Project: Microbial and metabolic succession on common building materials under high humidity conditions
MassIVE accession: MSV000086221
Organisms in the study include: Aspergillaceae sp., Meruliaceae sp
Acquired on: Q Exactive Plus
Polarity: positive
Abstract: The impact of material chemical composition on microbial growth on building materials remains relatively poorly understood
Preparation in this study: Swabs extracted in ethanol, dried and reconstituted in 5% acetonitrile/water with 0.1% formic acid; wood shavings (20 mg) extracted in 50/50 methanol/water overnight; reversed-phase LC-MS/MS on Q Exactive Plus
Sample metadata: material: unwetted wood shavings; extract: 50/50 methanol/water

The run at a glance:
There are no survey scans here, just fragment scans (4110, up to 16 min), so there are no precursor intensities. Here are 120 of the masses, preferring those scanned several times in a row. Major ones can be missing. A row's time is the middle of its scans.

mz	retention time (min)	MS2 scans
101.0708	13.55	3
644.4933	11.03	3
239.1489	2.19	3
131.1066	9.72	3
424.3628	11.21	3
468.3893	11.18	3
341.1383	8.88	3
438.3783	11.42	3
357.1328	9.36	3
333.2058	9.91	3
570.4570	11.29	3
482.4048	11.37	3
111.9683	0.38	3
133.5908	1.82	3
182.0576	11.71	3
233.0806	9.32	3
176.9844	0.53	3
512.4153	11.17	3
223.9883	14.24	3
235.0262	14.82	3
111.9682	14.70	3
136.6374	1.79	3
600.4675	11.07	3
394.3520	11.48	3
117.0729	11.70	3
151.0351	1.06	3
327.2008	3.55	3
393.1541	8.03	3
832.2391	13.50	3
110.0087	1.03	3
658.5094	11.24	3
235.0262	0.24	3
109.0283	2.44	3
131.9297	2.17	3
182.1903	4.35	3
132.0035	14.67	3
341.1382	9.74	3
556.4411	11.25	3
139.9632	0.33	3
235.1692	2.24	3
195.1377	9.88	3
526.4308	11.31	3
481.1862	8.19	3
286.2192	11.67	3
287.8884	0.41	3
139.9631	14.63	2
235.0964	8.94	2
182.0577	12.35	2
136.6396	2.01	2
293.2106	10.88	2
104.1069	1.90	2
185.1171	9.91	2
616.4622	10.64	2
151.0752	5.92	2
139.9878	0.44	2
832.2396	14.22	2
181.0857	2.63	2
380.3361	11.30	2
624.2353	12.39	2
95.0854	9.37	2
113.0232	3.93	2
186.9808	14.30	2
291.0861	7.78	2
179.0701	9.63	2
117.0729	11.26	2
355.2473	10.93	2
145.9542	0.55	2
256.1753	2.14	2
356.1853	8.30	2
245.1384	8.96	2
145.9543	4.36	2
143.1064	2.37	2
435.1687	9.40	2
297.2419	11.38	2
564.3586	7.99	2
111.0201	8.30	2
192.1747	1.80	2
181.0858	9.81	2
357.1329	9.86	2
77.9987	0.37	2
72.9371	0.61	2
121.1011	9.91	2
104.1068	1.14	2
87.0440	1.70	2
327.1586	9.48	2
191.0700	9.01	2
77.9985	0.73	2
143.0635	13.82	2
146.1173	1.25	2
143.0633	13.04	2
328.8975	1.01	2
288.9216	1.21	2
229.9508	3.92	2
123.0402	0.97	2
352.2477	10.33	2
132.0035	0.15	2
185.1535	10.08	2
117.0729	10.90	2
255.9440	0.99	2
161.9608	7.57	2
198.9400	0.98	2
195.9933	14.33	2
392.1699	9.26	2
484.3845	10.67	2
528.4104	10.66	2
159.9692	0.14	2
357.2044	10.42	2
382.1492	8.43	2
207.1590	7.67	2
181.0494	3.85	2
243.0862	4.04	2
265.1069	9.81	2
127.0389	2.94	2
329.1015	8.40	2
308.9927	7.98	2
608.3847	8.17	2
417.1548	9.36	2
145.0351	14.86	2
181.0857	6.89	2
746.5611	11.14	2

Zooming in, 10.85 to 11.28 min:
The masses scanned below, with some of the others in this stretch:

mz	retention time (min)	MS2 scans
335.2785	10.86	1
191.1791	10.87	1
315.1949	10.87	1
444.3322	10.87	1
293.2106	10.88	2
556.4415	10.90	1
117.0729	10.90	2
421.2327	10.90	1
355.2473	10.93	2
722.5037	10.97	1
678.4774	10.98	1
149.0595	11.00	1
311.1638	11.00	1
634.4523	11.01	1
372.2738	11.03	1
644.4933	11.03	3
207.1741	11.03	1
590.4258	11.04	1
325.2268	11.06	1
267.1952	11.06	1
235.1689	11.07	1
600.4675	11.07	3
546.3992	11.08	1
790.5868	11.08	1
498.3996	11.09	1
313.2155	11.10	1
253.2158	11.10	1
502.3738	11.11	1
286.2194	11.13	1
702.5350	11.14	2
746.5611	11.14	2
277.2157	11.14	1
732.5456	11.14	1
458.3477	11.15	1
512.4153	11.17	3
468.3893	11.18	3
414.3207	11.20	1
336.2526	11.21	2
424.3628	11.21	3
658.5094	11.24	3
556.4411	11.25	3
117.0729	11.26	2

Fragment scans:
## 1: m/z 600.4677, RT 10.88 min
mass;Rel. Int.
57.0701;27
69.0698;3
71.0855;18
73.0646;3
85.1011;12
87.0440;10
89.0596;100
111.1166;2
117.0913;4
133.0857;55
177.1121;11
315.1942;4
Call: C30H62O10, seen as [M+NH4]+. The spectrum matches Polidocanol, CCCCCCCCCCCCOCCOCCOCCOCCOCCOCCOCCOCCOCCO (MSI level 2). Chain, branch and double-bond positions are not determined.
Peaks:
- 177.1121: C8H17O4+
- 133.0857: C6H13O3+
- 117.0913: C6H13O2+
- 89.0596: C4H9O2+
- 85.1011: C6H13+
- 73.0646: C4H9O+
- 71.0855: C5H11+
- 57.0701: C4H9+

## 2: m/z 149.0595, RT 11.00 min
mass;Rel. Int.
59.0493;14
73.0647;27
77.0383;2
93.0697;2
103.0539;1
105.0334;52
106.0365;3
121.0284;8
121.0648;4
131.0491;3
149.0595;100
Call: Ion formula C9H9O2+; adduct and structure open.
Peaks:
- 149.0595: C9H9O2+ (precursor)
- 131.0491: C9H7O+ (H2O lost)
- 121.0648: C8H9O+ (CO lost)
- 121.0284: C7H5O2+ (C2H4 lost)
- 105.0334: C7H5O+ (C2H4O lost)
- 93.0697: C7H9+ (C2O2 lost)
- 77.0383: C6H5+ (C3H4O2 lost)

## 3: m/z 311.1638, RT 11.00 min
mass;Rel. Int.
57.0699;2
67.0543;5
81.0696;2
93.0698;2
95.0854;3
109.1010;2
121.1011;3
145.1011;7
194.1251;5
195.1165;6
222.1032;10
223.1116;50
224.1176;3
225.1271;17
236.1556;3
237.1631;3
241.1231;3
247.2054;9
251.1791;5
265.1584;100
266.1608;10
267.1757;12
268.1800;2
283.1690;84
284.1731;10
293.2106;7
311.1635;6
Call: Ion formula C20H23O3+; adduct and structure open.
Peaks:
- 311.1635: C20H23O3+ (precursor)
- 283.1690: C19H23O2+ (CO lost)
- 267.1757: C19H23O+ (CO2 lost)
- 265.1584: C19H21O+ (CH2O2 lost)
- 225.1271: C16H17O+ (C4H6O2 lost)
- 223.1116: C16H15O+ (C4H8O2 lost)
- 195.1165: C15H15+ (C5H8O3 lost)
- 145.1011: C11H13+ (C9H10O3 lost)
- 67.0543: C5H7+

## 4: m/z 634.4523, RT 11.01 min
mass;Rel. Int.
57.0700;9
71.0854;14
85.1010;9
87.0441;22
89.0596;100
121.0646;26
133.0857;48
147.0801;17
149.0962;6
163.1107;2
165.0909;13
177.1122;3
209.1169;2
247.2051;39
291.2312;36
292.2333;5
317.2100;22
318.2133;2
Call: Level 2: Nonoxynol-9 | C33H60O10 | [M+NH4]+ | CCCCCCCCCc1ccc(OCCOCCOCCOCCOCCOCCOCCOCCOCCO)cc1.
Peaks:
- 291.2312: C19H31O2+ from *CCOCCOc1ccc(CCCCCCCCC)cc1
- 247.2051: C17H27O+ from *CCOc1ccc(CCCCCCCCC)cc1
- 209.1169: C12H17O3+
- 177.1122: C8H17O4+ from *CCOCCOCCOCCO
- 165.0909: C10H13O2+
- 163.1107: C11H15O+
- 149.0962: C10H13O+
- 147.0801: C10H11O+
- 133.0857: C6H13O3+ from *CCOCCOCCO
- 121.0646: C8H9O+
- 89.0596: C4H9O2+ from *CCOCCO
- 87.0441: C4H7O2+
- 85.1010: C6H13+ from *CCCCCC
- 71.0854: C5H11+ from *CCCCC
- 57.0700: C4H9+ from *CCCC

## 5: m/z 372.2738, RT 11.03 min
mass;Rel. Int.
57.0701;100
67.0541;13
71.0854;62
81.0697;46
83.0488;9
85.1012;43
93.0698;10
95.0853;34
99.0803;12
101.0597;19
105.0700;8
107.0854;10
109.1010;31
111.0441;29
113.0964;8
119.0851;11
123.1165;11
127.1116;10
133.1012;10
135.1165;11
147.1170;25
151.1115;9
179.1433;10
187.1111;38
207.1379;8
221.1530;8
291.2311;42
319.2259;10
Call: C20H38NO5+; most likely C20H34O5 as [M+NH4]+. No structure assigned.
Peaks:
- 319.2259: C20H31O3+ (2 H2O + NH3 lost)
- 291.2311: C19H31O2+
- 187.1111: C13H15O+
- 179.1433: C12H19O+ (C8H19NO4 lost)
- 151.1115: C10H15O+
- 147.1170: C11H15+
- 135.1165: C10H15+
- 133.1012: C10H13+
- 127.1116: C8H15O+
- 123.1165: C9H15+
- 119.0851: C9H11+
- 113.0964: C7H13O+
- 111.0441: C6H7O2+
- 109.1010: C8H13+
- 107.0854: C8H11+
- 105.0700: C8H9+
- 101.0597: C5H9O2+
- 99.0803: C6H11O+
- 95.0853: C7H11+
- 93.0698: C7H9+
- 85.1012: C6H13+
- 83.0488: C5H7O+
- 81.0697: C6H9+
- 71.0854: C5H11+
- 67.0541: C5H7+
- 57.0701: C4H9+

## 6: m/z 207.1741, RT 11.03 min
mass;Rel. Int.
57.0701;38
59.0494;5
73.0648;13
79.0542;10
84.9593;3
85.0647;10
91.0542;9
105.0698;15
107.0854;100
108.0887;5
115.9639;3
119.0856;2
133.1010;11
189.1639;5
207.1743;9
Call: Ion formula C14H23O+; adduct and structure open.
Peaks:
- 207.1743: C14H23O+ (precursor)
- 189.1639: C14H21+ (H2O lost)
- 133.1010: C10H13+ (C4H10O lost)
- 107.0854: C8H11+ (C6H12O lost)
- 105.0698: C8H9+ (C6H14O lost)
- 91.0542: C7H7+ (C7H16O lost)
- 85.0647: C5H9O+ (C9H14 lost)
- 79.0542: C6H7+ (C8H16O lost)
- 73.0648: C4H9O+ (C10H14 lost)
- 59.0494: C3H7O+ (C11H16 lost)
- 57.0701: C4H9+ (C10H14O lost)

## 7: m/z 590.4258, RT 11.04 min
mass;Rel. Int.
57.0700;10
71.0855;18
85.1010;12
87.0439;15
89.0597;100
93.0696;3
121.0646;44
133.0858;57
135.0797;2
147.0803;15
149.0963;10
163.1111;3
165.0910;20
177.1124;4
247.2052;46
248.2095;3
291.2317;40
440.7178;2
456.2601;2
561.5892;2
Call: Tentatively CCCCCCCCCc1ccc(OCCOCCOCCOCCOCCOCCOCCOCCO)cc1 or a related isomer (C31H56O9, [M+NH4]+). Likely class: Phenol ethers.
Possible structures for C31H56O9 [M+NH4]+ (probability):
- CCCCCCCCCc1ccc(OCCOCCOCCOCCOCCOCCOCCOCCO)cc1 0.30
- CCCCCCC(C)(C)c1ccc(OCCOCCOCCOCCOCCOCCOCCOCCO)cc1 0.20
- other 0.50
Peaks:
- 291.2317: C19H31O2+
- 247.2052: C17H27O+
- 165.0910: C10H13O2+
- 149.0963: C10H13O+
- 147.0803: C10H11O+
- 121.0646: C8H9O+
- 87.0439: C4H7O2+
- 85.1010: C6H13+
- 71.0855: C5H11+
- 57.0700: C4H9+

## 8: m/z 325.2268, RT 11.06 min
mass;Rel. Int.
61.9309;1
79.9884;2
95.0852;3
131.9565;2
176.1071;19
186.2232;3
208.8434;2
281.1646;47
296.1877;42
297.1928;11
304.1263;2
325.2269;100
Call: Ion formula C21H29N2O+; adduct and structure open. Likely class: Benzene and substituted derivatives.
Peaks:
- 325.2269: C21H29N2O+ (precursor)
- 296.1877: C19H24N2O+•
- 281.1646: C18H21N2O+ (C3H8 lost)
- 176.1071: C11H14NO+ (C10H15N lost)
- 95.0852: C7H11+

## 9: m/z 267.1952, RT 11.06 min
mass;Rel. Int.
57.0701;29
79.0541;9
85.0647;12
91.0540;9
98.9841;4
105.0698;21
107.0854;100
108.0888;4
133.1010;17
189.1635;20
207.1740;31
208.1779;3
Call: Ion formula C16H27O3+; adduct and structure open.
Peaks:
- 207.1740: C14H23O+ (C2H4O2 lost)
- 189.1635: C14H21+ (C2H6O3 lost)
- 133.1010: C10H13+ (C6H14O3 lost)
- 107.0854: C8H11+ (C8H16O3 lost)
- 105.0698: C8H9+ (C8H18O3 lost)
- 91.0540: C7H7+ (C9H20O3 lost)
- 85.0647: C5H9O+ (C11H18O2 lost)
- 79.0541: C6H7+ (C10H20O3 lost)
- 57.0701: C4H9+

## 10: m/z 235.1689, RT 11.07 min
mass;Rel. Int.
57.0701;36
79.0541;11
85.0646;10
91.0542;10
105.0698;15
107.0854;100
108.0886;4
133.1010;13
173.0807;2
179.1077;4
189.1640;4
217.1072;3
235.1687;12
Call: Ion formula C15H23O2+; adduct and structure open.
Peaks:
- 235.1687: C15H23O2+ (precursor)
- 133.1010: C10H13+ (C5H10O2 lost)
- 107.0854: C8H11+ (C7H12O2 lost)
- 105.0698: C8H9+ (C7H14O2 lost)
- 91.0542: C7H7+ (C8H16O2 lost)
- 85.0646: C5H9O+ (C10H14O lost)
- 79.0541: C6H7+ (C9H16O2 lost)
- 57.0701: C4H9+ (C11H14O2 lost)

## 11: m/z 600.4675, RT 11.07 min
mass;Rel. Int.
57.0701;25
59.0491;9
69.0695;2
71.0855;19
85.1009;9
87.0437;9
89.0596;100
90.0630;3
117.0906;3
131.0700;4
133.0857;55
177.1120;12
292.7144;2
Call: [M+NH4]+ of Polidocanol (C30H62O10); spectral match. CCCCCCCCCCCCOCCOCCOCCOCCOCCOCCOCCOCCOCCO Chain isomers are possible.
Peaks:
- 177.1120: C8H17O4+
- 133.0857: C6H13O3+
- 117.0906: C6H13O2+
- 89.0596: C4H9O2+
- 85.1009: C6H13+
- 71.0855: C5H11+
- 57.0701: C4H9+

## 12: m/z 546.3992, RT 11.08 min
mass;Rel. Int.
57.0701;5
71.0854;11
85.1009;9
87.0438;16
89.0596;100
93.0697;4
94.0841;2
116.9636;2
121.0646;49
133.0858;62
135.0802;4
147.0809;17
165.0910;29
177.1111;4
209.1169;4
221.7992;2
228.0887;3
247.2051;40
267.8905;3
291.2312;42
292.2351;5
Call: C29H56NO8+; most likely C29H52O8 as [M+NH4]+. No structure assigned. Likely class: Phenol ethers.
Possible structures for C29H52O8 [M+NH4]+ (probability):
- CCCCCCCCCc1ccc(OCCOCCOCCOCCOCCOCCOCCO)cc1 0.49
- CCCCCCC(C)(C)c1ccc(OCCOCCOCCOCCOCCOCCOCCO)cc1 0.06
- CCC(C)CCC(CC)c1ccc(OCCOCCOCCOCCOCCOCCOCCO)cc1 0.05
- CC(C)CCCCCCc1ccc(OCCOCCOCCOCCOCCOCCOCCO)cc1 0.03
- other 0.37
Peaks:
- 291.2312: C19H31O2+
- 247.2051: C17H27O+
- 165.0910: C10H13O2+
- 147.0809: C10H11O+
- 121.0646: C8H9O+
- 87.0438: C4H7O2+
- 85.1009: C6H13+
- 71.0854: C5H11+
- 57.0701: C4H9+

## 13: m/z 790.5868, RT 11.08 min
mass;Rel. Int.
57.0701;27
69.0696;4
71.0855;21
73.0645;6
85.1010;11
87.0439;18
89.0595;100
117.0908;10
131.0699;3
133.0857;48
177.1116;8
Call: C39H84NO14+; most likely C39H80O14 as [M+NH4]+. No structure assigned.
Possible structures for C39H80O14 [M+NH4]+ (probability):
- CCCCCCCCCCCCCOCCOCCOCCOCCOCCOCCOCCOCCOCCOCCOCCOCCOCCO 0.26
- CC(C)CCCCCCCCCCOCCOCCOCCOCCOCCOCCOCCOCCOCCOCCOCCOCCOCCO 0.05
- other 0.69
Peaks:
- 177.1116: C8H17O4+
- 133.0857: C6H13O3+
- 117.0908: C6H13O2+
- 89.0595: C4H9O2+
- 87.0439: C4H7O2+
- 85.1010: C6H13+
- 73.0645: C4H9O+
- 71.0855: C5H11+
- 69.0696: C5H9+
- 57.0701: C4H9+

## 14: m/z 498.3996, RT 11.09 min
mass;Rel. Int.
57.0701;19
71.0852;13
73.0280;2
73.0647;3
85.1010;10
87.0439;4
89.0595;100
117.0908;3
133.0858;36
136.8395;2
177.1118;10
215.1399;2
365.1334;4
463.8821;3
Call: Tentatively CCCCCCCCCCCOCCOCCOCCOCCOCCOCCOCCO or a related isomer (C25H52O8, [M+NH4]+).
Peaks:
- 177.1118: C8H17O4+
- 133.0858: C6H13O3+
- 89.0595: C4H9O2+
- 87.0439: C4H7O2+
- 85.1010: C6H13+
- 71.0852: C5H11+
- 57.0701: C4H9+

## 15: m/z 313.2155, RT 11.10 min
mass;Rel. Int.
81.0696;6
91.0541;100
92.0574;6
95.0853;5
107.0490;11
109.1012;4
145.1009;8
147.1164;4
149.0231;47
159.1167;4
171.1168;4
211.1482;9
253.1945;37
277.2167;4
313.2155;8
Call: Best ion formula, uncertain: C21H29O2+.
Peaks:
- 313.2155: C21H29O2+ (precursor)
- 253.1945: C19H25+ (C2H4O2 lost)
- 211.1482: C16H19+ (C5H10O2 lost)
- 145.1009: C11H13+ (C10H16O2 lost)
- 107.0490: C7H7O+
- 95.0853: C7H11+
- 91.0541: C7H7+
- 81.0696: C6H9+

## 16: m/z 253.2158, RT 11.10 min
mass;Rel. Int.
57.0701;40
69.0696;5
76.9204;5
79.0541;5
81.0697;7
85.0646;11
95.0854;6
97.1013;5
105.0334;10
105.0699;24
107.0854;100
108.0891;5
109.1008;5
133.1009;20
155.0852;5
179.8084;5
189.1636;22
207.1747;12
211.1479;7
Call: C16H29O2+; most likely C16H28O2 as [M+H]+. No structure assigned.
Peaks:
- 207.1747: C14H23O+ (C2H6O lost)
- 189.1636: C14H21+
- 133.1009: C10H13+
- 109.1008: C8H13+ (C8H16O2 lost)
- 107.0854: C8H11+ (C8H18O2 lost)
- 105.0699: C8H9+
- 97.1013: C7H13+ (C9H16O2 lost)
- 95.0854: C7H11+ (C9H18O2 lost)
- 85.0646: C5H9O+ (C11H20O lost)
- 81.0697: C6H9+ (C10H20O2 lost)
- 79.0541: C6H7+ (C10H22O2 lost)
- 69.0696: C5H9+ (C11H20O2 lost)
- 57.0701: C4H9+ (C12H20O2 lost)

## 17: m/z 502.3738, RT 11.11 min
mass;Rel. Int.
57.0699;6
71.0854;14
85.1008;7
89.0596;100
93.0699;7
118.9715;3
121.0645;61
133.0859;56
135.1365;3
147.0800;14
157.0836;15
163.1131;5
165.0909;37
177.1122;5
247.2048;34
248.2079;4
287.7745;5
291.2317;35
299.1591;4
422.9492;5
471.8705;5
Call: Tentatively CCCCCCCCCc1ccc(OCCOCCOCCOCCOCCOCCO)cc1 or a related isomer (C27H48O7, [M+NH4]+).
Possible structures for C27H48O7 [M+NH4]+ (probability):
- CCCCCCCCCc1ccc(OCCOCCOCCOCCOCCOCCO)cc1 0.41
- CCCCCCC(C)(C)c1ccc(OCCOCCOCCOCCOCCOCCO)cc1 0.15
- CCCCCCCCCc1ccccc1OCCOCCOCCOCCOCCOCCO 0.05
- other 0.39
Peaks:
- 247.2048: C17H27O+
- 165.0909: C10H13O2+
- 147.0800: C10H11O+
- 121.0645: C8H9O+
- 93.0699: C7H9+
- 85.1008: C6H13+
- 71.0854: C5H11+
- 57.0699: C4H9+

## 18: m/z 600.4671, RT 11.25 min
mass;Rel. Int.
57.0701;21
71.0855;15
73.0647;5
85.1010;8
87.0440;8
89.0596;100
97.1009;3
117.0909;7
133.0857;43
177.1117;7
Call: Polidocanol, C30H62O10, [M+NH4]+, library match (level 2). SMILES O(CCOCCCCCCCCCCCC)CCOCCOCCOCCOCCOCCOCCOCCO Chain, branch and double-bond positions are not determined.
Peaks:
- 177.1117: C8H17O4+
- 133.0857: C6H13O3+
- 117.0909: C6H13O2+
- 89.0596: C4H9O2+
- 85.1010: C6H13+
- 73.0647: C4H9O+
- 71.0855: C5H11+
- 57.0701: C4H9+

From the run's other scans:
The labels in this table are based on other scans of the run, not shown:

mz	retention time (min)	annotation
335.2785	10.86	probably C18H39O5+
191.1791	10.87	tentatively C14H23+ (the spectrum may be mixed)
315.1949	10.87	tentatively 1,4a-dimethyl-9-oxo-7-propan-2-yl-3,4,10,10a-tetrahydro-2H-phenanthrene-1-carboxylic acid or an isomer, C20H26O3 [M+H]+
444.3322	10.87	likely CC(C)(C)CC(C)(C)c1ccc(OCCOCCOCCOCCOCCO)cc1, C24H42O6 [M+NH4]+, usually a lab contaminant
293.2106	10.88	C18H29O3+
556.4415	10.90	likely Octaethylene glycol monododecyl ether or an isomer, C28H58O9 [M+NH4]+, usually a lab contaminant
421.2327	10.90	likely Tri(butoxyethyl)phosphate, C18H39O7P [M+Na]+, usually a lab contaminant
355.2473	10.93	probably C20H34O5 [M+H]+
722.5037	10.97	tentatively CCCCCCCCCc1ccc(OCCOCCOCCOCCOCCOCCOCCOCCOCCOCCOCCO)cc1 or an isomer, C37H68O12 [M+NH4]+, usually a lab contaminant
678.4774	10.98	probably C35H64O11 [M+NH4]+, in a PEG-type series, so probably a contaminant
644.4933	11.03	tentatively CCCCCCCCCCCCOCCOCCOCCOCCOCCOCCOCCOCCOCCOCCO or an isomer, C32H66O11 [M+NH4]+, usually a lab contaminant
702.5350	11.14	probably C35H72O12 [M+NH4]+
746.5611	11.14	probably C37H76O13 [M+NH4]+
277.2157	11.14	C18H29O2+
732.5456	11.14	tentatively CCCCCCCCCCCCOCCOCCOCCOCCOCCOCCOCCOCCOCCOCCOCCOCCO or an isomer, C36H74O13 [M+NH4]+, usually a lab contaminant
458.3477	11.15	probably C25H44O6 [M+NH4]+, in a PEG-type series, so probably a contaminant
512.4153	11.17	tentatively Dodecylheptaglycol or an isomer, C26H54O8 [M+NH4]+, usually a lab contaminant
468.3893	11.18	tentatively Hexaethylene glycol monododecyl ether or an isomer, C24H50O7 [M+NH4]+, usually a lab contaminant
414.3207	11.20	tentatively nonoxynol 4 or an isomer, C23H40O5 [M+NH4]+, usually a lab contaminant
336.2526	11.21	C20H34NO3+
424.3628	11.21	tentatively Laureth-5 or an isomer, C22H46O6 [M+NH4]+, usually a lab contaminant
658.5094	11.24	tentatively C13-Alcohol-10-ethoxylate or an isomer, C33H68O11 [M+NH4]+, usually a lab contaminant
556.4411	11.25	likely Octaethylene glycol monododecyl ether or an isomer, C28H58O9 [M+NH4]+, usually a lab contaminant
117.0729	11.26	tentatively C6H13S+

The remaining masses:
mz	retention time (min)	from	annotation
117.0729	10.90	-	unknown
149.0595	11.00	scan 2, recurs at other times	C9H9O2+ (perhaps background, or a peak's tail)
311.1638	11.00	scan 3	C20H23O3+
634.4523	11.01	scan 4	putatively Nonoxynol-9, C33H60O10 [M+NH4]+, usually a lab contaminant
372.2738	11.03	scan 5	probably C20H34O5 [M+NH4]+
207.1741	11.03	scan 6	C14H23O+
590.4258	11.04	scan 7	tentatively CCCCCCCCCc1ccc(OCCOCCOCCOCCOCCOCCOCCOCCO)cc1 or an isomer, C31H56O9 [M+NH4]+, usually a lab contaminant
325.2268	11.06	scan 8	C21H29N2O+
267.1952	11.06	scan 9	C16H27O3+
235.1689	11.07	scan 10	C15H23O2+
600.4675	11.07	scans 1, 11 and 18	putatively Polidocanol or an isomer, C30H62O10 [M+NH4]+, usually a lab contaminant
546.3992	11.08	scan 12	probably C29H52O8 [M+NH4]+, in a PEG-type series, so probably a contaminant
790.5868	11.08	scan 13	probably C39H80O14 [M+NH4]+
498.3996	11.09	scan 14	tentatively CCCCCCCCCCCOCCOCCOCCOCCOCCOCCOCCO or an isomer, C25H52O8 [M+NH4]+, usually a lab contaminant
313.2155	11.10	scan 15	tentatively C21H29O2+
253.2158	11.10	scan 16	probably C16H28O2 [M+H]+
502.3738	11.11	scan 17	tentatively CCCCCCCCCc1ccc(OCCOCCOCCOCCOCCOCCO)cc1 or an isomer, C27H48O7 [M+NH4]+, usually a lab contaminant
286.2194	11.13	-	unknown